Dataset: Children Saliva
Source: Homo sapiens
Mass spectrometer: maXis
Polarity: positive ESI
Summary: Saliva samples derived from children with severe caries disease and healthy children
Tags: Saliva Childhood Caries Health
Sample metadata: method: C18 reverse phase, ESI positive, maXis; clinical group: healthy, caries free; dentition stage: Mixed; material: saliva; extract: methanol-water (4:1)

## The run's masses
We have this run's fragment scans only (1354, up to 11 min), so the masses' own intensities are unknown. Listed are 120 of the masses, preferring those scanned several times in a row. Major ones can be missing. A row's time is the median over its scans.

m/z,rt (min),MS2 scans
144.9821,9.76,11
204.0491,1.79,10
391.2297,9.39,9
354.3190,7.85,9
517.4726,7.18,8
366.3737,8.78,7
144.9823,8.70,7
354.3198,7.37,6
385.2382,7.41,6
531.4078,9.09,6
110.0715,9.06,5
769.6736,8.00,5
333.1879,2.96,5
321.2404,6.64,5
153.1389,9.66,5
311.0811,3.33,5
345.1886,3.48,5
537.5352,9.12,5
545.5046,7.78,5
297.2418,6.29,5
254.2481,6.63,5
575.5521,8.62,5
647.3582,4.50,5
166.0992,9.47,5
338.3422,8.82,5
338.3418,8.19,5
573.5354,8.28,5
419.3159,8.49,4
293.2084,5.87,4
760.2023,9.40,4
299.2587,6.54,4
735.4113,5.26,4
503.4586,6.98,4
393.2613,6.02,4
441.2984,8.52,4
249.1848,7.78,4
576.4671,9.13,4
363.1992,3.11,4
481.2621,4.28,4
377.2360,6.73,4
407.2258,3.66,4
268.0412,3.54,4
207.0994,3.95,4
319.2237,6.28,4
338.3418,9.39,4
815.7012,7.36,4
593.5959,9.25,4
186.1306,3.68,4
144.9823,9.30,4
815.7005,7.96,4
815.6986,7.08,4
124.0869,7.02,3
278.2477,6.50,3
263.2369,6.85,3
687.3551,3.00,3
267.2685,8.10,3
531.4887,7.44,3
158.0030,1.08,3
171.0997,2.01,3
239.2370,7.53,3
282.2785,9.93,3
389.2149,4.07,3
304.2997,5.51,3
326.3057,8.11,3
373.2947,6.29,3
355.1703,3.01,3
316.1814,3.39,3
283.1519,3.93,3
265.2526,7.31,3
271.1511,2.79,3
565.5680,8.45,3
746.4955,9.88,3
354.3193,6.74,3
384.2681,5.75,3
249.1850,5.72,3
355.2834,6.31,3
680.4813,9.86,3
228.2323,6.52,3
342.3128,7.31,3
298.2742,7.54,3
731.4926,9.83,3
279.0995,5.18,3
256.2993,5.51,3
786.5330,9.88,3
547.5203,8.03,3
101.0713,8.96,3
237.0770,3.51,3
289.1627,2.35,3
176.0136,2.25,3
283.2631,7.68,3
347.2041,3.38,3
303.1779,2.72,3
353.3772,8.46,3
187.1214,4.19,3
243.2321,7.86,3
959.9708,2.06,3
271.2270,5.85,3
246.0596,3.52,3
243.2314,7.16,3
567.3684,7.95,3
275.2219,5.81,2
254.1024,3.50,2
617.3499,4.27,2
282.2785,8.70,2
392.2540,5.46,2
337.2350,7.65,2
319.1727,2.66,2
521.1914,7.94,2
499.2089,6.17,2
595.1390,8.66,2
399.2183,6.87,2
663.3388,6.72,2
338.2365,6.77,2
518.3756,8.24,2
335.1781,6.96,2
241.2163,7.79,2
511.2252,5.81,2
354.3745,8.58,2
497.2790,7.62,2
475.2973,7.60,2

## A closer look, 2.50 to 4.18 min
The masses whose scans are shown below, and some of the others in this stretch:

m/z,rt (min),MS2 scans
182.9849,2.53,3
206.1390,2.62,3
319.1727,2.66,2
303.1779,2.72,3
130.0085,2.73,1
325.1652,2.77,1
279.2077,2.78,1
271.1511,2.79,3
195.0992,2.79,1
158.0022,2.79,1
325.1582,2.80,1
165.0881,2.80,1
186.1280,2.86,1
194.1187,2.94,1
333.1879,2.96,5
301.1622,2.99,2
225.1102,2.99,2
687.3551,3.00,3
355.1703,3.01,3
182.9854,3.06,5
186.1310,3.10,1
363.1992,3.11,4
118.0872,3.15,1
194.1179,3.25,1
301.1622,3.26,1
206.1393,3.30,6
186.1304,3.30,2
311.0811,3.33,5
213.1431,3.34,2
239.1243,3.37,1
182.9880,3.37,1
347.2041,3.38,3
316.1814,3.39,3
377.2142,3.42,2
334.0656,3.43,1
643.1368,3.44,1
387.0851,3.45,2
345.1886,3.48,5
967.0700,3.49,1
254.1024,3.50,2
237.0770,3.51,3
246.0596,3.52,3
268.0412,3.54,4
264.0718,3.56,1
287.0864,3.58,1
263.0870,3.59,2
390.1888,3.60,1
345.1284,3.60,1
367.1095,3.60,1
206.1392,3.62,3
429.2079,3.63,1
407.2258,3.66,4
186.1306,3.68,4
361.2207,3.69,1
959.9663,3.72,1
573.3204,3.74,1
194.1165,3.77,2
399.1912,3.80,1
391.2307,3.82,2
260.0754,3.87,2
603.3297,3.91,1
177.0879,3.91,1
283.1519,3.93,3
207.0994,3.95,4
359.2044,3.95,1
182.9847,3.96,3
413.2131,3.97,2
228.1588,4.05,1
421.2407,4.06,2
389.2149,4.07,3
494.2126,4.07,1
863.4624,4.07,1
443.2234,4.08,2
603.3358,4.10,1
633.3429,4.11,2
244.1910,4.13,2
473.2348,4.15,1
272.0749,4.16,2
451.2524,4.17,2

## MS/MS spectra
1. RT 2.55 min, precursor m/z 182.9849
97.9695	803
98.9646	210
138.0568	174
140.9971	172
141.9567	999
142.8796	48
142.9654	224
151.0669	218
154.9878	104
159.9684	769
Reads as inorganic or metal-containing ion. A better scan would help confirm this. Confidence 0.78.

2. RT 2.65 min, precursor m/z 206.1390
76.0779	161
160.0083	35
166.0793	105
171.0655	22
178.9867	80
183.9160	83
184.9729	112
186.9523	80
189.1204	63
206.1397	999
Best ion formula, uncertain: C9H20NO4+.

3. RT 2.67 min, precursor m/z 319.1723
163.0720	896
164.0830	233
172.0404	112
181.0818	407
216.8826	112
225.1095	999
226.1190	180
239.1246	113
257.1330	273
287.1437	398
Best ion formula, uncertain: C11H23N6O5+. Confidence 0.53.
Peak assignments:
- 239.1246 = C9H15N6O2+
- 226.1190 = C10H16N3O3+ (loss of CH7N3O2)
- 225.1095 = C8H13N6O2+
- 181.0818 = C5H13N2O5+ (loss of C6H10N4)
Possible structures for C11H22N6O5 [M+H]+ (probability):
- COCN(CO)c1nc(NCO)nc(N(COC)COC)n1, p=24%
- COCNc1nc(N(CO)COC)nc(N(CO)COC)n1, p=4%
- none of these, p=72%

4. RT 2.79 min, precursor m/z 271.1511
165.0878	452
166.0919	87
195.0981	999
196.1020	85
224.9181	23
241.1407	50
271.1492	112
Best ion formula, uncertain: C10H19N6O3+. This ion alone may not settle the call. Confidence 0.72.
Peak assignments:
- 271.1492 = precursor
- 241.1407 = C9H17N6O2+ (loss of CH2O)
- 195.0981 = C7H11N6O+ (loss of C3H8O2)
- 165.0878 = C6H9N6+ (loss of C4H10O3)

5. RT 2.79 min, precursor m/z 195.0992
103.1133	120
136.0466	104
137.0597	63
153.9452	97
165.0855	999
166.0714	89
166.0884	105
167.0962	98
Best ion formula, uncertain: C9H16NaO3+. A better scan would help confirm this.

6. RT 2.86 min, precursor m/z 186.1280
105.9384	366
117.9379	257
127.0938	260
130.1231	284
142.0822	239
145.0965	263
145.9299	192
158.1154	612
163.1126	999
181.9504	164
Not annotated.

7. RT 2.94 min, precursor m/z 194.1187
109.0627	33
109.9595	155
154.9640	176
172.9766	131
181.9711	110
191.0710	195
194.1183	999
Best ion formula, uncertain: C11H16NO2+. A better scan would help confirm this.

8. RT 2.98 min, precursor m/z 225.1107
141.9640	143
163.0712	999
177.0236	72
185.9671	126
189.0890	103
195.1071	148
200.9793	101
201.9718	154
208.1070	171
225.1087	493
The ion is C10H18NaO4+. A better scan would help confirm this. Much of the strong signal is not assigned to this ion.

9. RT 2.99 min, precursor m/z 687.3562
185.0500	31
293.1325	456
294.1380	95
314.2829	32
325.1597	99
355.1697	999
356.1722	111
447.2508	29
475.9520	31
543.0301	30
[2M+Na]+ of C12H24N6O5; a weak lead is COCN(COC)c1nc(NCO)nc(N(COC)COC)n1 or something close to it. This ion alone may not settle the call. Confidence 0.51.

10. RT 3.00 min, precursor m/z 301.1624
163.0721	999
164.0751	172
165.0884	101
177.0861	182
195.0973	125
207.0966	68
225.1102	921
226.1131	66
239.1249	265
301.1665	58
Likely formula C11H20N6O4 ([M+H]+, ion C11H21N6O4+). Confidence 0.89.
Peak assignments:
- 239.1249 = C9H15N6O2+ (loss of C2H6O2)
- 225.1102 = C8H13N6O2+ (loss of C3H8O2)
- 177.0861 = C6H13N2O4+ (loss of C5H8N4)
- 165.0884 = C6H9N6+ (loss of C5H12O4)

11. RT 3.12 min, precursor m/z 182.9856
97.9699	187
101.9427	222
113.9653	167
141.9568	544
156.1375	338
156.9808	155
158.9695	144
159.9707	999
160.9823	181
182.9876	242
Reads as inorganic or metal-containing ion. Confidence 0.80.

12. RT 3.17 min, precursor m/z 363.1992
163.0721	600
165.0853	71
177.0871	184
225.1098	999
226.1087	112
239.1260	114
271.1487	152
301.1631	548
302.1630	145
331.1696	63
[M+H]+ of C13H26N6O6; best candidate, uncertain: COCN(CO)c1nc(N(CO)COC)nc(N(COC)COC)n1. Confidence 0.51.
Peak assignments:
- 239.1260 = C11H17N3O3+•
- 225.1098 = C10H15N3O3+•
Possible structures for C13H26N6O6 [M+H]+ (probability):
- COCN(CO)c1nc(N(CO)COC)nc(N(COC)COC)n1, p=51%
- COCN(COC)c1nc(N(CO)CO)nc(N(COC)COC)n1, p=8%
- none of these, p=41%

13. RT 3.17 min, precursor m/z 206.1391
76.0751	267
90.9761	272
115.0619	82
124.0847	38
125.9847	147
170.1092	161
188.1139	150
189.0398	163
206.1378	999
Best ion formula, uncertain: C9H20NO4+.

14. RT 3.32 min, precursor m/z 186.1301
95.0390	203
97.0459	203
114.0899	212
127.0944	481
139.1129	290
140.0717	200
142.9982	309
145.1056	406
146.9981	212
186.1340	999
No annotation.

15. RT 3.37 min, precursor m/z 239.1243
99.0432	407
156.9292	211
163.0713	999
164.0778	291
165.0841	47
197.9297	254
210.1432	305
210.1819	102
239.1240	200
Best ion formula, uncertain: C11H20NaO4+. A better scan would help confirm this.

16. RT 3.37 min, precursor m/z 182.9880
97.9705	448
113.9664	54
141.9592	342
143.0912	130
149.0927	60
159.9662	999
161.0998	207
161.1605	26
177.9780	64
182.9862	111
Reads as inorganic or metal-containing ion. Confidence 0.80.

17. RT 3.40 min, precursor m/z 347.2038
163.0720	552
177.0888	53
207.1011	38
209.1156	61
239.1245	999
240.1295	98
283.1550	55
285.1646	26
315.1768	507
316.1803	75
The ion is C13H27N6O5+. Confidence 0.97. Likely class: Triazines.
Peak assignments:
- 315.1768 = C12H23N6O4+ (loss of CH4O)
- 177.0888 = C7H9N6+

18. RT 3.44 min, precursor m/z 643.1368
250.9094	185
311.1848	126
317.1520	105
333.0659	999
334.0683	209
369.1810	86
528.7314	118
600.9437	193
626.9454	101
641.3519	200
Best ion formula, uncertain: C24H28N8NaO8S2+. A better scan would help confirm this.

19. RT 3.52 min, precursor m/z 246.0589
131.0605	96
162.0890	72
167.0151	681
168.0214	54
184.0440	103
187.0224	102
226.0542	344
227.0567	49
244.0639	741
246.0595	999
The ion is C10H13FNO3S+. Confidence 0.99. Likely class: Benzene and substituted derivatives.
Peak assignments:
- 246.0595 = precursor
- 226.0542 = C10H12NO3S+ (loss of HF)
- 187.0224 = C8H8FO2S+ (loss of C2H5NO)
- 167.0151 = C8H7O2S+ (loss of C2H6FNO)

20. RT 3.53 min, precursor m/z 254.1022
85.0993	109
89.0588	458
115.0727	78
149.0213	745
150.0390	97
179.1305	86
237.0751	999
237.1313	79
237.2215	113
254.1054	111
Best ion formula, uncertain: C12H16NO5+. A better scan would help confirm this. Confidence 0.79.
Peak assignments:
- 237.0751 = C12H13O5+ (loss of NH3)
- 150.0390 = C4H8NO5+ (loss of C8H8)
- 89.0588 = C4H9O2+ (loss of C8H7NO3)

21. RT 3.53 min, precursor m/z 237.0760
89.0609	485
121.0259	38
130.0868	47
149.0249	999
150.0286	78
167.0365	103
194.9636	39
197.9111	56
The ion is C12H13O5+. A better scan would help confirm this. Much of the strong signal is not assigned to this ion.

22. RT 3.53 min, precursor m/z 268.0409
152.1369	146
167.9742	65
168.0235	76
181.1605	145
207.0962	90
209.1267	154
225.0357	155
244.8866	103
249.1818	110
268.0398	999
The ion is C10H12FNNaO3S+. This ion alone may not settle the call.

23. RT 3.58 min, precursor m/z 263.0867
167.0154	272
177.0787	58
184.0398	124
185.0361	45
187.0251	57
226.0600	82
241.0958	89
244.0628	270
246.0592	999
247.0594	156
[M+NH4]+ of C10H12FNO3S, probably 4-(2-acetamidoethyl)benzenesulfonyl fluoride, CC(=O)NCCc1ccc(S(=O)(=O)F)cc1. Confidence 0.72. Likely class: Benzene and substituted derivatives.
Peak assignments:
- 246.0592 = C10H13FNO3S+ (loss of NH3)
- 185.0361 = C7H6FN2O3+
- 184.0398 = C8H7FNO3+
- 167.0154 = C8H7O2S+
Possible structures for C10H12FNO3S [M+NH4]+ (probability):
- 4-(2-acetamidoethyl)benzenesulfonyl fluoride, CC(=O)NCCc1ccc(S(=O)(=O)F)cc1, p=72%
- none of these, p=28%

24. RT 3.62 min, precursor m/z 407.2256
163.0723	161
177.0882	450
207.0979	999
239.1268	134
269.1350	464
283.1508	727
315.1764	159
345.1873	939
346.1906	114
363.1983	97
Best ion formula, uncertain: C15H31N6O7+. Confidence 0.63.
Peak assignments:
- 363.1983 = C13H27N6O6+ (loss of C2H4O)
- 345.1873 = C13H25N6O5+ (loss of C2H6O2)
- 315.1764 = C12H23N6O4+ (loss of C3H8O3)
- 283.1508 = C10H23N2O7+ (loss of C5H8N4)
- 269.1350 = C9H21N2O7+ (loss of C6H10N4)
- 177.0882 = C7H9N6+
Possible structures for C15H30N6O7 [M+H]+ (probability):
- COCOCN(COC)c1nc(N(CO)COC)nc(N(COC)COC)n1, p=26%
- none of these, p=74%

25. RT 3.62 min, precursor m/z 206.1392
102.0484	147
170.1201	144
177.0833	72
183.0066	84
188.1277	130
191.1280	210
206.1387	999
The ion is C9H20NO4+.

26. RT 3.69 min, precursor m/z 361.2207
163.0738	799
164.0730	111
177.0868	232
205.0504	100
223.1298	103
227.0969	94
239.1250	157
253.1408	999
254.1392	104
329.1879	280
Best ion formula, uncertain: C14H29N6O5+. A better scan would help confirm this. Confidence 0.73.
Peak assignments:
- 253.1408 = C12H19N3O3+•
- 239.1250 = C11H17N3O3+•
- 223.1298 = C8H19N2O5+ (loss of C6H10N4)
- 177.0868 = C6H13N2O4+ (loss of C8H16N4O)
- 163.0738 = C8H9N3O+•

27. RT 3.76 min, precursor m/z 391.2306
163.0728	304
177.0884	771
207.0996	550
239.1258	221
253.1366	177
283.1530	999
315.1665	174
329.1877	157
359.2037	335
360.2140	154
[M+H]+ of C15H30N6O6; best candidate, uncertain: Hexa(methoxymethyl)melamine, COCN(COC)c1nc(N(COC)COC)nc(N(COC)COC)n1. Confidence 0.54. Likely class: Organonitrogen compounds.
Peak assignments:
- 359.2037 = C14H27N6O5+ (loss of CH4O)
- 315.1665 = C13H23N4O5+ (loss of C2H8N2O)
- 283.1530 = C13H21N3O4+•
- 239.1258 = C11H17N3O3+•
- 207.0996 = C8H11N6O+
- 177.0884 = C7H9N6+
- 163.0728 = C6H7N6+
Possible structures for C15H30N6O6 [M+H]+ (probability):
- Hexa(methoxymethyl)melamine, COCN(COC)c1nc(N(COC)COC)nc(N(COC)COC)n1, p=54%
- none of these, p=46%

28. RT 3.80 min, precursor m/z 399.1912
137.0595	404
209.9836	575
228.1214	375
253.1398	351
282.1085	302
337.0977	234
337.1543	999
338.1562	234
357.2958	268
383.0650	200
Best ion formula, uncertain: C22H27N2O5+.

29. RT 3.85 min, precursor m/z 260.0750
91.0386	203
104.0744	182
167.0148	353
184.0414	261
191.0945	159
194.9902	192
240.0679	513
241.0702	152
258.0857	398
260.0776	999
Mass differences fit HF to 240.0679. Fragments with one fitting formula: 91.0386 C3H7O3+.

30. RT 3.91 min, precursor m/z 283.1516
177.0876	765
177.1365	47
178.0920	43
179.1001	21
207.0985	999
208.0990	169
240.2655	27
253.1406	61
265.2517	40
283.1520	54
Best ion formula, uncertain: C11H19N6O3+. Possibly formed in the source. Confidence 0.83.
Peak assignments:
- 283.1520 = precursor
- 253.1406 = C10H17N6O2+ (loss of CH2O)
- 207.0985 = C8H11N6O+ (loss of C3H8O2)
- 177.0876 = C7H9N6+ (loss of C4H10O3)

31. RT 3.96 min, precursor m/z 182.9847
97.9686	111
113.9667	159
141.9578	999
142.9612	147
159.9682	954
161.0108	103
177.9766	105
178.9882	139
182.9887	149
Reads as inorganic or metal-containing ion. Confidence 0.80.

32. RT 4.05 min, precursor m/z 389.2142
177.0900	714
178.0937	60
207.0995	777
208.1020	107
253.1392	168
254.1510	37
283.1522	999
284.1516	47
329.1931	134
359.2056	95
Likely formula C15H28N6O6 ([M+H]+, ion C15H29N6O6+). Confidence 0.75.
Peak assignments:
- 359.2056 = C14H27N6O5+ (loss of CH2O)
- 329.1931 = C13H25N6O4+ (loss of C2H4O2)
- 283.1522 = C11H19N6O3+ (loss of C4H10O3)
- 207.0995 = C8H11N6O+
- 177.0900 = C11H13O2+
Possible structures for C15H28N6O6 [M+H]+ (probability):
- COCN(COC)c1nc(N(COC)COC)nc(N2COC(C)OC2)n1, p=9%
- COCN(CC=O)c1nc(N(COC)COC)nc(N(COC)COC)n1, p=6%
- none of these, p=85%

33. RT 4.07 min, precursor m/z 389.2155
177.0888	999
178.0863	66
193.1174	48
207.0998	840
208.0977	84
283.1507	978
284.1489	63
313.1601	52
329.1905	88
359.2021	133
Likely formula C15H28N6O6 ([M+H]+, ion C15H29N6O6+). Confidence 0.74.
Peak assignments:
- 359.2021 = C14H27N6O5+ (loss of CH2O)
- 313.1601 = C12H21N6O4+ (loss of C3H8O2)
- 283.1507 = C11H19N6O3+ (loss of C4H10O3)
- 208.0977 = C11H14NO3+ (loss of C4H15N5O3)
- 193.1174 = C7H17N2O4+ (loss of C8H12N4O2)
- 178.0863 = C10H12NO2+
- 177.0888 = C7H9N6+
Possible structures for C15H28N6O6 [M+H]+ (probability):
- COCN(COC)c1nc(N(COC)COC)nc(N2COC(C)OC2)n1, p=9%
- COCN(CC=O)c1nc(N(COC)COC)nc(N(COC)COC)n1, p=6%
- none of these, p=85%

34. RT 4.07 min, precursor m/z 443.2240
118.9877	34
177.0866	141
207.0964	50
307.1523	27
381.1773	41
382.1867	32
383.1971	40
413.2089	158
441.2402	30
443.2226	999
Likely formula C16H32N6O7 ([M+Na]+, ion C16H32N6NaO7+). Confidence 0.77. Likely class: Organonitrogen compounds. A better scan would help confirm this.
Peak assignments:
- 443.2226 = precursor
- 413.2089 = C15H30N6NaO6+ (loss of CH2O)
Possible structures for C16H32N6O7 [M+Na]+ (probability):
- COCOCN(COC)c1nc(N(COC)COC)nc(N(COC)COC)n1, p=22%
- COCN(COC)c1nc(N(COC)COC)nc(N(COC)COCCO)n1 (in silico), p=10%
- none of these, p=68%

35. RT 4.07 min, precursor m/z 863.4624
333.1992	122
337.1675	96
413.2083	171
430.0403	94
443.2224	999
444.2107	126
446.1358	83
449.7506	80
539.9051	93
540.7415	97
Elutes with scan 34, and the two masses fit one molecule, C16H32N6O7, as [M+Na]+ there and [2M+Na]+ here. [2M+Na]+ of C16H32N6O7; best candidate, uncertain: COCOCN(COC)c1nc(N(COC)COC)nc(N(COC)COC)n1. This ion alone may not settle the call. Confidence 0.65.

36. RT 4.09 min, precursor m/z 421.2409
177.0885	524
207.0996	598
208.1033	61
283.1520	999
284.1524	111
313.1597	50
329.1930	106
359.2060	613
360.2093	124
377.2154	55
Elutes with scan 35, and together they fit one molecule, C16H32N6O7, as [2M+Na]+ there and [M+H]+ here. [M+H]+ of C16H32N6O7, probably COCOCN(COC)c1nc(N(COC)COC)nc(N(COC)COC)n1. Confidence 0.74. Likely class: Organonitrogen compounds.
Peak assignments:
- 377.2154 = C14H29N6O6+ (loss of C2H4O)
- 329.1930 = C13H25N6O4+ (loss of C3H8O3)
- 207.0996 = C8H11N6O+
- 177.0885 = C7H9N6+
Possible structures for C16H32N6O7 [M+H]+ (probability):
- COCOCN(COC)c1nc(N(COC)COC)nc(N(COC)COC)n1, p=74%
- none of these, p=26%

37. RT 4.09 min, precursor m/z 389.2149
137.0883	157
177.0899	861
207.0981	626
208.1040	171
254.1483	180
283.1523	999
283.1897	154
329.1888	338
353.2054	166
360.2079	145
Likely formula C15H28N6O6 ([M+H]+, ion C15H29N6O6+). Confidence 0.70.
Peak assignments:
- 283.1897 = C14H25N3O3+•
- 177.0899 = C11H13O2+
Possible structures for C15H28N6O6 [M+H]+ (probability):
- COCN(COC)c1nc(N(COC)COC)nc(N2COC(C)OC2)n1, p=9%
- COCN(CC=O)c1nc(N(COC)COC)nc(N(COC)COC)n1, p=6%
- none of these, p=85%

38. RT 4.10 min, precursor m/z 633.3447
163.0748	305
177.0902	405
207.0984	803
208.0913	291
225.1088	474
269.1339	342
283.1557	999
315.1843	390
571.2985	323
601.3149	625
Mass differences fit CH4O to 601.3149.

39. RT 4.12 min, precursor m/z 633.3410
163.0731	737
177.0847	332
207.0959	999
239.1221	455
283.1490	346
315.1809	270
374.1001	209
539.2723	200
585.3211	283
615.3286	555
Mass differences fit H2O to 615.3286.

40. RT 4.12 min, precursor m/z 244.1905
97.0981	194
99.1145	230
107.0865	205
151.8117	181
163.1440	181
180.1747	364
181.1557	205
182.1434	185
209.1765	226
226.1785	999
Likely N-Undecanoylglycine, CCCCCCCCCCC(=O)NCC(=O)O or a close isomer (C13H25NO3, [M+H]+). Confidence 0.81.
Peak assignments:
- 226.1785 = C13H24NO2+ (loss of H2O)
- 180.1747 = C12H22N+ (loss of CH2O2 + H2O)
- 107.0865 = C8H11+

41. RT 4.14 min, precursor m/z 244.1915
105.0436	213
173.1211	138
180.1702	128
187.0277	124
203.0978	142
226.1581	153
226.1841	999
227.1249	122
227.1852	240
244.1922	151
The ion is C13H26NO3+. A better scan would help confirm this.

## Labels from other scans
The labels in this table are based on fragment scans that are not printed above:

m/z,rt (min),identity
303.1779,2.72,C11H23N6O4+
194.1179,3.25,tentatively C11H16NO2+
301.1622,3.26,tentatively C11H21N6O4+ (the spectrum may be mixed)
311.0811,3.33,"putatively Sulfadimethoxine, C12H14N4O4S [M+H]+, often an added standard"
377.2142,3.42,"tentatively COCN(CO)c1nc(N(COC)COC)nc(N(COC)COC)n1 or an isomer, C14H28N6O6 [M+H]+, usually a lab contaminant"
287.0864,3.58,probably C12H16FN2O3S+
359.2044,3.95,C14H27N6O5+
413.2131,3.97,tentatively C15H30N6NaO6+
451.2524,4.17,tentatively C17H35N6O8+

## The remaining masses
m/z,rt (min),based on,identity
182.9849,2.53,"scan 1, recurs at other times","probably an inorganic or metal-containing ion (perhaps background, or a peak's tail)"
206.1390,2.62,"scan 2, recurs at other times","tentatively C9H20NO4+ (perhaps background, or a peak's tail)"
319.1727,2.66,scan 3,tentatively C11H23N6O5+
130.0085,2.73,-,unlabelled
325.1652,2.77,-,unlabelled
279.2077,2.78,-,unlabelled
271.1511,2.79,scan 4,tentatively C10H19N6O3+
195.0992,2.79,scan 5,tentatively C9H16NaO3+
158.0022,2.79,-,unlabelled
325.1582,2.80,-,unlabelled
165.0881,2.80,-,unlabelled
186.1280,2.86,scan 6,unlabelled
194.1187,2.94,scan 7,tentatively C11H16NO2+
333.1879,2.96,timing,"probably [M+H]+ of the molecule that gives 687.3551 (tentatively COCN(COC)c1nc(NCO)nc(N(COC)COC)n1 or an isomer), usually a lab contaminant"
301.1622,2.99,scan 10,probably C11H20N6O4 [M+H]+
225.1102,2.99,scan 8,probably C10H18NaO4+ (the spectrum may be mixed)
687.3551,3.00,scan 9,"tentatively COCN(COC)c1nc(NCO)nc(N(COC)COC)n1 or an isomer, C12H24N6O5 [2M+Na]+, usually a lab contaminant"
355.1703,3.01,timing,"probably [M+Na]+ of the molecule that gives 687.3551 (tentatively COCN(COC)c1nc(NCO)nc(N(COC)COC)n1 or an isomer), usually a lab contaminant"
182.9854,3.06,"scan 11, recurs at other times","probably an inorganic or metal-containing ion (perhaps background, or a peak's tail)"
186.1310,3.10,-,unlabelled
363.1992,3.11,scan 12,"tentatively COCN(CO)c1nc(N(CO)COC)nc(N(COC)COC)n1, C13H26N6O6 [M+H]+, usually a lab contaminant"
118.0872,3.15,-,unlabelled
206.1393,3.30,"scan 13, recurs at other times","tentatively C9H20NO4+ (perhaps background, or a peak's tail)"
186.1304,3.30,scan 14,unlabelled
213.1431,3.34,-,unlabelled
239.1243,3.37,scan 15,tentatively C11H20NaO4+
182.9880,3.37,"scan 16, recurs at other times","probably an inorganic or metal-containing ion (perhaps background, or a peak's tail)"
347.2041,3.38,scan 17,C13H27N6O5+
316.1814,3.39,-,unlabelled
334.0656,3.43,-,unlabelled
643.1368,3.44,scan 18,tentatively C24H28N8NaO8S2+
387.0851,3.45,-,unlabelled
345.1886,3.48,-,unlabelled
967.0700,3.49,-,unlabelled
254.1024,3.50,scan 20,tentatively C12H16NO5+
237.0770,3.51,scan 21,probably C12H13O5+ (the spectrum may be mixed)
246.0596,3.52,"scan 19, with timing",probably [M+H]+ of the molecule that gives 263.0870 (likely 4-(2-acetamidoethyl)benzenesulfonyl fluoride)
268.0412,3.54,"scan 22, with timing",probably [M+Na]+ of the molecule that gives 263.0870 (likely 4-(2-acetamidoethyl)benzenesulfonyl fluoride)
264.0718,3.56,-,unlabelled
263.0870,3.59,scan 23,"likely 4-(2-acetamidoethyl)benzenesulfonyl fluoride, C10H12FNO3S [M+NH4]+"
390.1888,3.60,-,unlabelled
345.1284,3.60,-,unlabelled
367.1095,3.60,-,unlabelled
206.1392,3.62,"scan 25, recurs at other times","probably C9H20NO4+ (perhaps background, or a peak's tail)"
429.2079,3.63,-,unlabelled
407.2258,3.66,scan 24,tentatively C15H31N6O7+
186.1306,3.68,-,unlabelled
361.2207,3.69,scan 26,tentatively C14H29N6O5+
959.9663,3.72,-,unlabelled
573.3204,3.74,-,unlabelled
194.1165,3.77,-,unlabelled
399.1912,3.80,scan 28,tentatively C22H27N2O5+
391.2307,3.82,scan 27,"tentatively Hexa(methoxymethyl)melamine, C15H30N6O6 [M+H]+, usually a lab contaminant"
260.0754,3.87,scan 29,unlabelled
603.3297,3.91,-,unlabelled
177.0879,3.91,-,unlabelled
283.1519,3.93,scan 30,tentatively C11H19N6O3+
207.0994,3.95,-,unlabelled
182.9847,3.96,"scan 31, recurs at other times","probably an inorganic or metal-containing ion (perhaps background, or a peak's tail)"
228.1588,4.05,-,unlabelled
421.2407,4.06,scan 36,"likely COCOCN(COC)c1nc(N(COC)COC)nc(N(COC)COC)n1, C16H32N6O7 [M+H]+, usually a lab contaminant"
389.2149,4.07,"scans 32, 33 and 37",probably C15H28N6O6 [M+H]+
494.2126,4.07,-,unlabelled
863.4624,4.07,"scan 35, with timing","probably [2M+Na]+ of the molecule that gives 421.2407 (likely COCOCN(COC)c1nc(N(COC)COC)nc(N(COC)COC)n1), usually a lab contaminant"
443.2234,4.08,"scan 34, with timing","probably [M+Na]+ of the molecule that gives 421.2407 (likely COCOCN(COC)c1nc(N(COC)COC)nc(N(COC)COC)n1), usually a lab contaminant"
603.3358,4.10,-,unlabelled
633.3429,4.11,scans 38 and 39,unlabelled
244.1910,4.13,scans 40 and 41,"likely N-Undecanoylglycine or an isomer, C13H25NO3 [M+H]+"
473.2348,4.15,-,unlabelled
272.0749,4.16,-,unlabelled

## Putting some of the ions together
- At 3.00 min, 3 masses probably come from one molecule, tentatively COCN(COC)c1nc(NCO)nc(N(COC)COC)n1 or an isomer (C12H24N6O5), usually a lab contaminant: 687.3551 [2M+Na]+, 333.1879 [M+H]+ and 355.1703 [M+Na]+.
- At 3.59 min, 3 masses probably come from one molecule, likely 4-(2-acetamidoethyl)benzenesulfonyl fluoride (C10H12FNO3S): 263.0870 [M+NH4]+, 246.0596 [M+H]+ and 268.0412 [M+Na]+.
- At 4.06 min, 3 masses probably come from one molecule, likely COCOCN(COC)c1nc(N(COC)COC)nc(N(COC)COC)n1 (C16H32N6O7), usually a lab contaminant: 421.2407 [M+H]+, 443.2234 [M+Na]+ and 863.4624 [2M+Na]+.